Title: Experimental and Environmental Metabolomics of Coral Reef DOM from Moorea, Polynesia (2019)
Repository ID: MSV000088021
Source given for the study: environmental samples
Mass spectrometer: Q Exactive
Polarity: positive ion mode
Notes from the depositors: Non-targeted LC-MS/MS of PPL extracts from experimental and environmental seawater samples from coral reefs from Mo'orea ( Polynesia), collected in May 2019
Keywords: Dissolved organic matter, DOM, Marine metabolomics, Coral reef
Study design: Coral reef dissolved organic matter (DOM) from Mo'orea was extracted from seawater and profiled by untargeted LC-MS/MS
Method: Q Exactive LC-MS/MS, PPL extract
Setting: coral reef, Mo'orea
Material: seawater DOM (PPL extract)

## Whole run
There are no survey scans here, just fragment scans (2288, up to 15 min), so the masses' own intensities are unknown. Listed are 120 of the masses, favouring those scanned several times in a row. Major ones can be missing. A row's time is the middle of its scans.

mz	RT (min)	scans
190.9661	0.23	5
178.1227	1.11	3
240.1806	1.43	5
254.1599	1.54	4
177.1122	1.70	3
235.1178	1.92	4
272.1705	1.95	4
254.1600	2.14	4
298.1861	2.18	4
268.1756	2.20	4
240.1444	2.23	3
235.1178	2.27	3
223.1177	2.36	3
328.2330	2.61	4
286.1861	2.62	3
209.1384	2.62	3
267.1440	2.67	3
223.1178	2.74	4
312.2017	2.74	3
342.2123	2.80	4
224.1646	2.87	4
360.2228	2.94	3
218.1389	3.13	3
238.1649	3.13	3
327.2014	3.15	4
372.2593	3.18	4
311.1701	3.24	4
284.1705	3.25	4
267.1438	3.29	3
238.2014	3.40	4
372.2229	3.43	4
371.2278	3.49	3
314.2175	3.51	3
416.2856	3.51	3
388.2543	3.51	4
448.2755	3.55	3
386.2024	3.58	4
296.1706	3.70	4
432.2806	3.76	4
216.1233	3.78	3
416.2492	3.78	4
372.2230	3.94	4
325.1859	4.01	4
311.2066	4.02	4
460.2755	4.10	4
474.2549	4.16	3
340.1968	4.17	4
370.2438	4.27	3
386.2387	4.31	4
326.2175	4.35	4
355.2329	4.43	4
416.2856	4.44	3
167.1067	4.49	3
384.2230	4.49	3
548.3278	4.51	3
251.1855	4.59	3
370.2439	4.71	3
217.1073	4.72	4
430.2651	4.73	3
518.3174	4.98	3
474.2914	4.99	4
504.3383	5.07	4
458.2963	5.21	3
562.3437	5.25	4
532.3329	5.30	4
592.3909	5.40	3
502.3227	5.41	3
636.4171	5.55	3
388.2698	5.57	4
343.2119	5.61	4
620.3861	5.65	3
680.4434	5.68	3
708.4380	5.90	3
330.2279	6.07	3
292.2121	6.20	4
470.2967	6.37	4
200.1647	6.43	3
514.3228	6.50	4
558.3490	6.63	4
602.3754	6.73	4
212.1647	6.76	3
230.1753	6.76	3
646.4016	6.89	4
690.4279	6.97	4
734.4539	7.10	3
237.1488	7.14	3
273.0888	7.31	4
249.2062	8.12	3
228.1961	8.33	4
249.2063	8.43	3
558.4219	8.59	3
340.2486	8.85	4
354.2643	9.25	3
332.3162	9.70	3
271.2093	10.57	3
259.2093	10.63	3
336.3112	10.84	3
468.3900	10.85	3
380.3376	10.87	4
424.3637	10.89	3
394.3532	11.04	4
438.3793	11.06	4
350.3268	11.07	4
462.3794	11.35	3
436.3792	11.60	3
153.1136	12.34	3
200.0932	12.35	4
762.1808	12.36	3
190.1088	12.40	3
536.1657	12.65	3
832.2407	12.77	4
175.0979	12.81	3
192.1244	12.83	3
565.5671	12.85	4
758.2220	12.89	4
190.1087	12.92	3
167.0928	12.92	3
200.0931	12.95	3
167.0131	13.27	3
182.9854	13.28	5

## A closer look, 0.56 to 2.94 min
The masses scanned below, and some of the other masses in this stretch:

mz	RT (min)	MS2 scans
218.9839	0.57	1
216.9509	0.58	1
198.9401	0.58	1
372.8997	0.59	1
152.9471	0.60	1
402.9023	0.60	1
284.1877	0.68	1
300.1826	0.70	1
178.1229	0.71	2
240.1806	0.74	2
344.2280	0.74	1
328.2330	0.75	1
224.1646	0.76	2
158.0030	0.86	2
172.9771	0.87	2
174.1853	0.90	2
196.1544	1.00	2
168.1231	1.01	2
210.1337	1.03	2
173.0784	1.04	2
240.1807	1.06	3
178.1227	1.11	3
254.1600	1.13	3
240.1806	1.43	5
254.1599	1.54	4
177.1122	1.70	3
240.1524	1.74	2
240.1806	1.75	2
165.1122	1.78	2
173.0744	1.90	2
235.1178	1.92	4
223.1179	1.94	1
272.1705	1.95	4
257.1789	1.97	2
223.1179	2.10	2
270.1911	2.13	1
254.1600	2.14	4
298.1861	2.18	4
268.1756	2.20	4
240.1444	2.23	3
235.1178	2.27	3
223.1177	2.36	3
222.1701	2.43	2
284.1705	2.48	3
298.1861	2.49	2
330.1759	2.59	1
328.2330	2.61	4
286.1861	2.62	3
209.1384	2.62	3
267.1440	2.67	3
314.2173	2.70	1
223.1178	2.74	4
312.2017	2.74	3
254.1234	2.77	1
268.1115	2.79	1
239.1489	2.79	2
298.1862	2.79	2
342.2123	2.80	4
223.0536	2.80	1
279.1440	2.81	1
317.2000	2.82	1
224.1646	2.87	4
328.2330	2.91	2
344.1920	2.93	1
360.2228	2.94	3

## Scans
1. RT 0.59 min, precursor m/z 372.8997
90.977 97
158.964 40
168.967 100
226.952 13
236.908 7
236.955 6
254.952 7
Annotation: Likely inorganic or metal-containing ion. Estimated probability 0.80.

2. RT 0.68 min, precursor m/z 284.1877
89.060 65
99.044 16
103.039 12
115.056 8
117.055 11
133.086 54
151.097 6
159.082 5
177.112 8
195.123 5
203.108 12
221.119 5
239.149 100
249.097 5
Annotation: Small ions: 151.097 C6H15O4+, 133.086 C6H13O3+, 117.055 C5H9O3+, 99.044 C5H7O2+, 89.060 C4H9O2+. Formula: undetermined. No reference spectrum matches.

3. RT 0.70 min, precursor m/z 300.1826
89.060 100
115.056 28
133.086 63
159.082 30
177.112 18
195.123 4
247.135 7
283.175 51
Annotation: Small ions: 89.060 C4H9O2+. Formula: undetermined. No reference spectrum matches.

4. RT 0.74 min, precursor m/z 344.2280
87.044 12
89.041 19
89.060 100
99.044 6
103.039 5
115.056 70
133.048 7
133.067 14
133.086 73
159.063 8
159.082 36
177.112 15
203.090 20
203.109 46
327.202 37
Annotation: Precursor loses NH3 to 327.202. Likely heptaethylene glycol, OCCOCCOCCOCCOCCOCCOCCO (C14H30O8, [M+NH4]+). Estimated probability 0.83. Class: Organooxygen compounds.
Structure candidates for C14H30O8 [M+NH4]+, most likely first:
- heptaethylene glycol, OCCOCCOCCOCCOCCOCCOCCO: 0.83
- not listed: 0.17

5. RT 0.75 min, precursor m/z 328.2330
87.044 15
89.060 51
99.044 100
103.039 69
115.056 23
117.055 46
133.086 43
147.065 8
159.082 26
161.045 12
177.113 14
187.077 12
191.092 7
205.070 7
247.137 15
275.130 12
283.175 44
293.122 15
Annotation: Precursor loses C2H7N to 283.175. Tentative composition C14H34NO7+. This spectrum alone may not be enough to confirm it. Estimated probability 0.73.
Structure candidates for C14H30O7 [M+NH4]+, most likely first:
- OCCCOCCOCCOCCOCCOCCCO: 0.05
- COCCOCCOCCOCCOCCOCCOC: 0.05
- not listed: 0.90

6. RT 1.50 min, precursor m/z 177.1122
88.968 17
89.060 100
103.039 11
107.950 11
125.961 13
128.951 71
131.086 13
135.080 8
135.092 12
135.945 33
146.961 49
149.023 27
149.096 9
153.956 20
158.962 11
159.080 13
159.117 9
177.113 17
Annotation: The ion is C8H17O4+. Much of the strong signal is not assigned to this ion.

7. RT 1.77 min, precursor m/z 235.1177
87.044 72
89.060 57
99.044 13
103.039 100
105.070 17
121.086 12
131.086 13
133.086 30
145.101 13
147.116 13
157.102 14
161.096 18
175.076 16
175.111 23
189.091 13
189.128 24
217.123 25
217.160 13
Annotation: Precursor loses C6H10O4 to 89.060. Small ions: 133.086 C6H13O3+, 103.039 C4H7O3+, 99.044 C5H7O2+, 89.060 C4H9O2+, 87.044 C4H7O2+. Formula: undetermined. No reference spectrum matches.

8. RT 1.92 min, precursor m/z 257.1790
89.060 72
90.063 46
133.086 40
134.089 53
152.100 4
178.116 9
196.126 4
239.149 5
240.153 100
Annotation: Precursor loses NH3 to 240.153. The ion is C10H26NO6+. The selected precursor is its M+1 isotope peak.

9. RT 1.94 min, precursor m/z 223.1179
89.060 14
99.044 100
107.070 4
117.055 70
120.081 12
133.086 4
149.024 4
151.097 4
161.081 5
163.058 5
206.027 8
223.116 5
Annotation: Formula candidates: C9H19O6+, score 0.92. Top candidate: [M+H]+ of C9H18O6. Under C9H19O6+: assigned product ions: 161.081 C7H13O4+, 117.055 C5H9O3+, 99.044 C5H7O2+, 89.060 C4H9O2+. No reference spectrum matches.

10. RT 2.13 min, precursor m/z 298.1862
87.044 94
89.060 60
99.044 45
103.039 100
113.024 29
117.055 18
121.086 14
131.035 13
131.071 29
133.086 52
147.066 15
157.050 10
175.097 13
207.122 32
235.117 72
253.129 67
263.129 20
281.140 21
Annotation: Precursor loses C2H7N to 253.129, C3H9NO2 to 207.122. Tentative composition C12H28NO7+. Estimated probability 0.59.

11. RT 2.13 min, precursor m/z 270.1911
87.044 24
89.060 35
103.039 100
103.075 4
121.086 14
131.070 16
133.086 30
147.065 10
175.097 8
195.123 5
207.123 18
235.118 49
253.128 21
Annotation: Small ions: 121.086 C5H13O3+. Formula: undetermined. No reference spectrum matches.

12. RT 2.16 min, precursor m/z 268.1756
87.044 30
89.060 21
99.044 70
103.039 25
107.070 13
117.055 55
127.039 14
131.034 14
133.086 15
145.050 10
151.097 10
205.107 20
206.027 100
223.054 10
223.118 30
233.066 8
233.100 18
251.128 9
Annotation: Precursor loses C2H7N to 223.118. Fragments: 223.118 C9H19O6+, 117.055 C5H9O3+, 103.039 C4H7O3+, 99.044 C5H7O2+, 89.060 C4H9O2+, 87.044 C4H7O2+. C11H26NO6+; most likely C11H22O6 as [M+NH4]+. No structure assigned. Estimated probability 0.81.

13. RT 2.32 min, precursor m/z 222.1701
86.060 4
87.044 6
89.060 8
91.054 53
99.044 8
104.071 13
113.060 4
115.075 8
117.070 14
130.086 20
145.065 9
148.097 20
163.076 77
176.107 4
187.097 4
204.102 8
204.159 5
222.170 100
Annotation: Assigned product ions: 148.097 C6H14NO3+, 117.070 C9H9+, 104.071 C4H10NO2+, 91.054 C7H7+. C10H24NO4+; most likely C10H23NO4 as [M+H]+. No structure assigned.

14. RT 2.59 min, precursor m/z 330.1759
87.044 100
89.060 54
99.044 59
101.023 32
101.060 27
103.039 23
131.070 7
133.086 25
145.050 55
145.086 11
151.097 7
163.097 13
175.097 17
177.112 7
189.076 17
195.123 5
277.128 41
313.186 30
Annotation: Assigned product ions: 145.050 C6H9O4+, 99.044 C5H7O2+, 87.044 C4H7O2+. C12H28NO9+; most likely C12H24O9 as [M+NH4]+. No structure assigned. Estimated probability 0.86.

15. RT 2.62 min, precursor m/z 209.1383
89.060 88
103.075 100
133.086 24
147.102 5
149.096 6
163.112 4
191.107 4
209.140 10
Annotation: Peaks explained: 103.075 C5H11O2+, 89.060 C4H9O2+. Likely COCCOCCOCCOCCO (C9H20O5, [M+H]+). Estimated probability 0.81.
Structure candidates for C9H20O5 [M+H]+, most likely first:
- COCCOCCOCCOCCO: 0.81
- not listed: 0.19

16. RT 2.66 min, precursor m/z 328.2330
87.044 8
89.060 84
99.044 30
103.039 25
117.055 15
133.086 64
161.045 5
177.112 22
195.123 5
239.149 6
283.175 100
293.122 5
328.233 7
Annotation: Precursor loses C2H7N to 283.175. Fragment formulas: 283.175 C12H27O7+, 133.086 C6H13O3+, 89.060 C4H9O2+. Tentatively CCOCCOCCOCCOCCOCCOCCO (C14H30O7, [M+NH4]+). Estimated probability 0.60. Class: Organooxygen compounds.
Structure candidates for C14H30O7 [M+NH4]+, most likely first:
- CCOCCOCCOCCOCCOCCOCCO: 0.60
- not listed: 0.40

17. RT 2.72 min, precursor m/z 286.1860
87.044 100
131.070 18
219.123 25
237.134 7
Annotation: C11H28NO7+; most likely C11H24O7 as [M+NH4]+. No structure assigned. Estimated probability 0.71.
Structure candidates for C11H24O7 [M+NH4]+, most likely first:
- COC(O)COCCOCCOCCOCCO: 0.15
- not listed: 0.85

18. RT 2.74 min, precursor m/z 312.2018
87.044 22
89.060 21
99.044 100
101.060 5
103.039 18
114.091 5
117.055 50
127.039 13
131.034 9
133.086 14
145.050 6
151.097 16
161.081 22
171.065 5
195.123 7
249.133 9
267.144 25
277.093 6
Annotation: Precursor loses C2H7N to 267.144. Tentative composition C13H30NO7+. Estimated probability 0.65.

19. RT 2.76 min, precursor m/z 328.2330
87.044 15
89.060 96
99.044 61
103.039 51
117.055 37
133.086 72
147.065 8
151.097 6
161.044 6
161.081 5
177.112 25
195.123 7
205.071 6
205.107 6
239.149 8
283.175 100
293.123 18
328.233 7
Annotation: Precursor loses C2H7N to 283.175. Fragment formulas: 283.175 C12H27O7+, 133.086 C6H13O3+, 89.060 C4H9O2+. Tentatively CCOCCOCCOCCOCCOCCOCCO (C14H30O7, [M+NH4]+). Estimated probability 0.58. Class: Organooxygen compounds.
Structure candidates for C14H30O7 [M+NH4]+, most likely first:
- CCOCCOCCOCCOCCOCCOCCO: 0.58
- not listed: 0.42

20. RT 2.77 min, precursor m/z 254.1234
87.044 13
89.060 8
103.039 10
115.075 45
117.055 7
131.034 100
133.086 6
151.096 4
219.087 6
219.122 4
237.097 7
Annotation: Assigned product ions: 131.034 C5H7O4+, 115.075 C6H11O2+, 103.039 C4H7O3+, 87.044 C4H7O2+. Tentative composition C9H20NO7+. Estimated probability 0.80.

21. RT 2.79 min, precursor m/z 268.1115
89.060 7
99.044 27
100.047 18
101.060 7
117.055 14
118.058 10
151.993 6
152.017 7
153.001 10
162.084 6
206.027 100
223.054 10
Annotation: Precursor loses C2H7N to 223.054. Small ions: 101.060 C5H9O2+, 99.044 C5H7O2+, 89.060 C4H9O2+. Formula: undetermined. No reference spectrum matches.

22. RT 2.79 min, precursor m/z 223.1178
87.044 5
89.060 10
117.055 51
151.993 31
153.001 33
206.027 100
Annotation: C9H19O6+; most likely C9H18O6 as [M+H]+. No structure assigned. Much of the strong signal is not assigned to this ion.

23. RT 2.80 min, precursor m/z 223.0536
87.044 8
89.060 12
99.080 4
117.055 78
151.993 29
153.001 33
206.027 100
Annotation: Precursor loses NH3 to 206.027. C10H11N2O2S+; most likely C10H10N2O2S as [M+H]+. No structure assigned. Estimated probability 0.73.

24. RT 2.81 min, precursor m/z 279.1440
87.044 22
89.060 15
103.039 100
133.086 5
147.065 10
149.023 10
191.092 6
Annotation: C12H23O7+; most likely C12H22O7 as [M+H]+. No structure assigned. Estimated probability 0.71.
Structure candidates for C12H22O7 [M+H]+, most likely first:
- 1,4,7,10,13,16-hexaoxacyclooctadecan-2-one, O=C1COCCOCCOCCOCCOCCO1: 0.44
- C1=COCCOOCCOCCOCCOCCO1 (in silico): 0.03
- not listed: 0.53

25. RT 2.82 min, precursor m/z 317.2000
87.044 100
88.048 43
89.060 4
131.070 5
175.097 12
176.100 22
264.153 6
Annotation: Small ions: 87.044 C4H7O2+. Formula: undetermined. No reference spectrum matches.

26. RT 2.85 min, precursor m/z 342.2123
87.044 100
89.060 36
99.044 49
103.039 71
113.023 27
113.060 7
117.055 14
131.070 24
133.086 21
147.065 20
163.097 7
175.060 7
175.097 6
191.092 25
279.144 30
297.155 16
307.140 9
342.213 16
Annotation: Precursor loses C2H7N to 297.155. C14H32NO8+; most likely C14H28O8 as [M+NH4]+. No structure assigned. Estimated probability 0.89.
Structure candidates for C14H28O8 [M+NH4]+, most likely first:
- CCOC(=O)COCCOCCOCCOCCOCCO: 0.12
- formylmethyl hexaethylene glycol, O=CCOCCOCCOCCOCCOCCOCCO: 0.09
- not listed: 0.79

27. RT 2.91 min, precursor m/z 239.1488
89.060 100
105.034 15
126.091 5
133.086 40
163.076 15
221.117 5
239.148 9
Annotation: Likely pentaethylene glycol, OCCOCCOCCOCCOCCO (C10H22O6, [M+H]+). Estimated probability 0.84.
Structure candidates for C10H22O6 [M+H]+, most likely first:
- pentaethylene glycol, OCCOCCOCCOCCOCCO: 0.84
- not listed: 0.16

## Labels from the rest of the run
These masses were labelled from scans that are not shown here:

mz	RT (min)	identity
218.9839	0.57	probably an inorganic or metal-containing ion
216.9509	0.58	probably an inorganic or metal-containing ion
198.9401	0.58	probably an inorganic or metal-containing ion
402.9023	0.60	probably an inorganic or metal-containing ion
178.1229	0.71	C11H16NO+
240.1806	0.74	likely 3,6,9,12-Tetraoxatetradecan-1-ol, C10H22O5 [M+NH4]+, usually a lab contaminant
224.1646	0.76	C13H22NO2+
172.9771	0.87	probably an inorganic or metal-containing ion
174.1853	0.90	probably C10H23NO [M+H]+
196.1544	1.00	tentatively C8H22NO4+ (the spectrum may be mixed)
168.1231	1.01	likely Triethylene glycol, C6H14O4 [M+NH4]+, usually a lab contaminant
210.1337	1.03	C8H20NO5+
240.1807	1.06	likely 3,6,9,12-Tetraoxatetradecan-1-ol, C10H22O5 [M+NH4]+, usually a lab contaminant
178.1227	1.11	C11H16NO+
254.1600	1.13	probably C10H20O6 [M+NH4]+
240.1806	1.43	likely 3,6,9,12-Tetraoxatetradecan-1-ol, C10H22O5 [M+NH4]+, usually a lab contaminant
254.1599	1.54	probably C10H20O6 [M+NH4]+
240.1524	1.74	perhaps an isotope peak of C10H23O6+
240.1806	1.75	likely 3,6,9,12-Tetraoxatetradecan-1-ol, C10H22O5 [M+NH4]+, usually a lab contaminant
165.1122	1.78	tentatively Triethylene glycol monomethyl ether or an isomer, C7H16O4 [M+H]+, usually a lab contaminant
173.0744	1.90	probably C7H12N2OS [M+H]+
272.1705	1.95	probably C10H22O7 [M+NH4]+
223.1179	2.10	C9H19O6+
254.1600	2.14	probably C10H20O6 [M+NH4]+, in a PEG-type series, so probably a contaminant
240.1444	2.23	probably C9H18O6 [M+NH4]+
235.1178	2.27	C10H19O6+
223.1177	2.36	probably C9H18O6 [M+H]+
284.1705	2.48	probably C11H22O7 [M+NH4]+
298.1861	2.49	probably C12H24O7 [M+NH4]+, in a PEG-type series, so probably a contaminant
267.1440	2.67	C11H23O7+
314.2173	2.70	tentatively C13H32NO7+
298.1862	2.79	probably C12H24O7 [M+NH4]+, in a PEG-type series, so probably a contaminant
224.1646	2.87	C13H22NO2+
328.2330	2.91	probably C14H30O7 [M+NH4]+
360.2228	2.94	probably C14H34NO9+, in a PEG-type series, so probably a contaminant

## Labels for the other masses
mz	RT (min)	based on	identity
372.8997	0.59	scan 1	probably an inorganic or metal-containing ion
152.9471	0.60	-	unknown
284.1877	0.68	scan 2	unknown
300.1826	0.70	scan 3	unknown
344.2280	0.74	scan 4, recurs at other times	likely heptaethylene glycol, C14H30O8 [M+NH4]+, usually a lab contaminant (perhaps background, or a peak's tail)
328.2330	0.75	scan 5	tentatively C14H34NO7+
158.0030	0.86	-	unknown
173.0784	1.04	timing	probably [M+Na]+ of the molecule that gives 168.1231 (likely Triethylene glycol), usually a lab contaminant
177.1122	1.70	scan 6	probably C8H17O4+ (the spectrum may be mixed)
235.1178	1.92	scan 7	unknown
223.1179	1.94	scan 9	unknown
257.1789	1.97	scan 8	perhaps an isotope peak of C10H26NO6+
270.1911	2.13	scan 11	unknown
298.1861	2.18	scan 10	tentatively C12H28NO7+, in a PEG-type series, so probably a contaminant
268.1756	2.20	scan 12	probably C11H22O6 [M+NH4]+
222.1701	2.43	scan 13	probably C10H23NO4 [M+H]+
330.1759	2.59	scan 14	probably C12H24O9 [M+NH4]+
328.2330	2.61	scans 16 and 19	tentatively CCOCCOCCOCCOCCOCCOCCO, C14H30O7 [M+NH4]+, usually a lab contaminant
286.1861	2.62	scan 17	probably C11H24O7 [M+NH4]+
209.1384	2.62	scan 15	likely COCCOCCOCCOCCO, C9H20O5 [M+H]+, usually a lab contaminant
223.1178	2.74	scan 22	probably C9H18O6 [M+H]+ (the spectrum may be mixed)
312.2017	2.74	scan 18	tentatively C13H30NO7+
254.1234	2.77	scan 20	tentatively C9H20NO7+
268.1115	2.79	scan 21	unknown
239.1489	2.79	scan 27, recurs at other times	likely pentaethylene glycol, C10H22O6 [M+H]+, usually a lab contaminant (perhaps background, or a peak's tail)
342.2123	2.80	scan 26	probably C14H28O8 [M+NH4]+, in a PEG-type series, so probably a contaminant
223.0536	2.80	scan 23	probably C10H10N2O2S [M+H]+
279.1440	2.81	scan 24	probably C12H22O7 [M+H]+
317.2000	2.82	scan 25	unknown
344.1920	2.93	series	likely an ethoxylated polymer, one of a series with steps of C2H4O

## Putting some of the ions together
- At 1.01 min, 2 masses probably come from one molecule, likely Triethylene glycol (C6H14O4), usually a lab contaminant: 168.1231 [M+NH4]+ and 173.0784 [M+Na]+.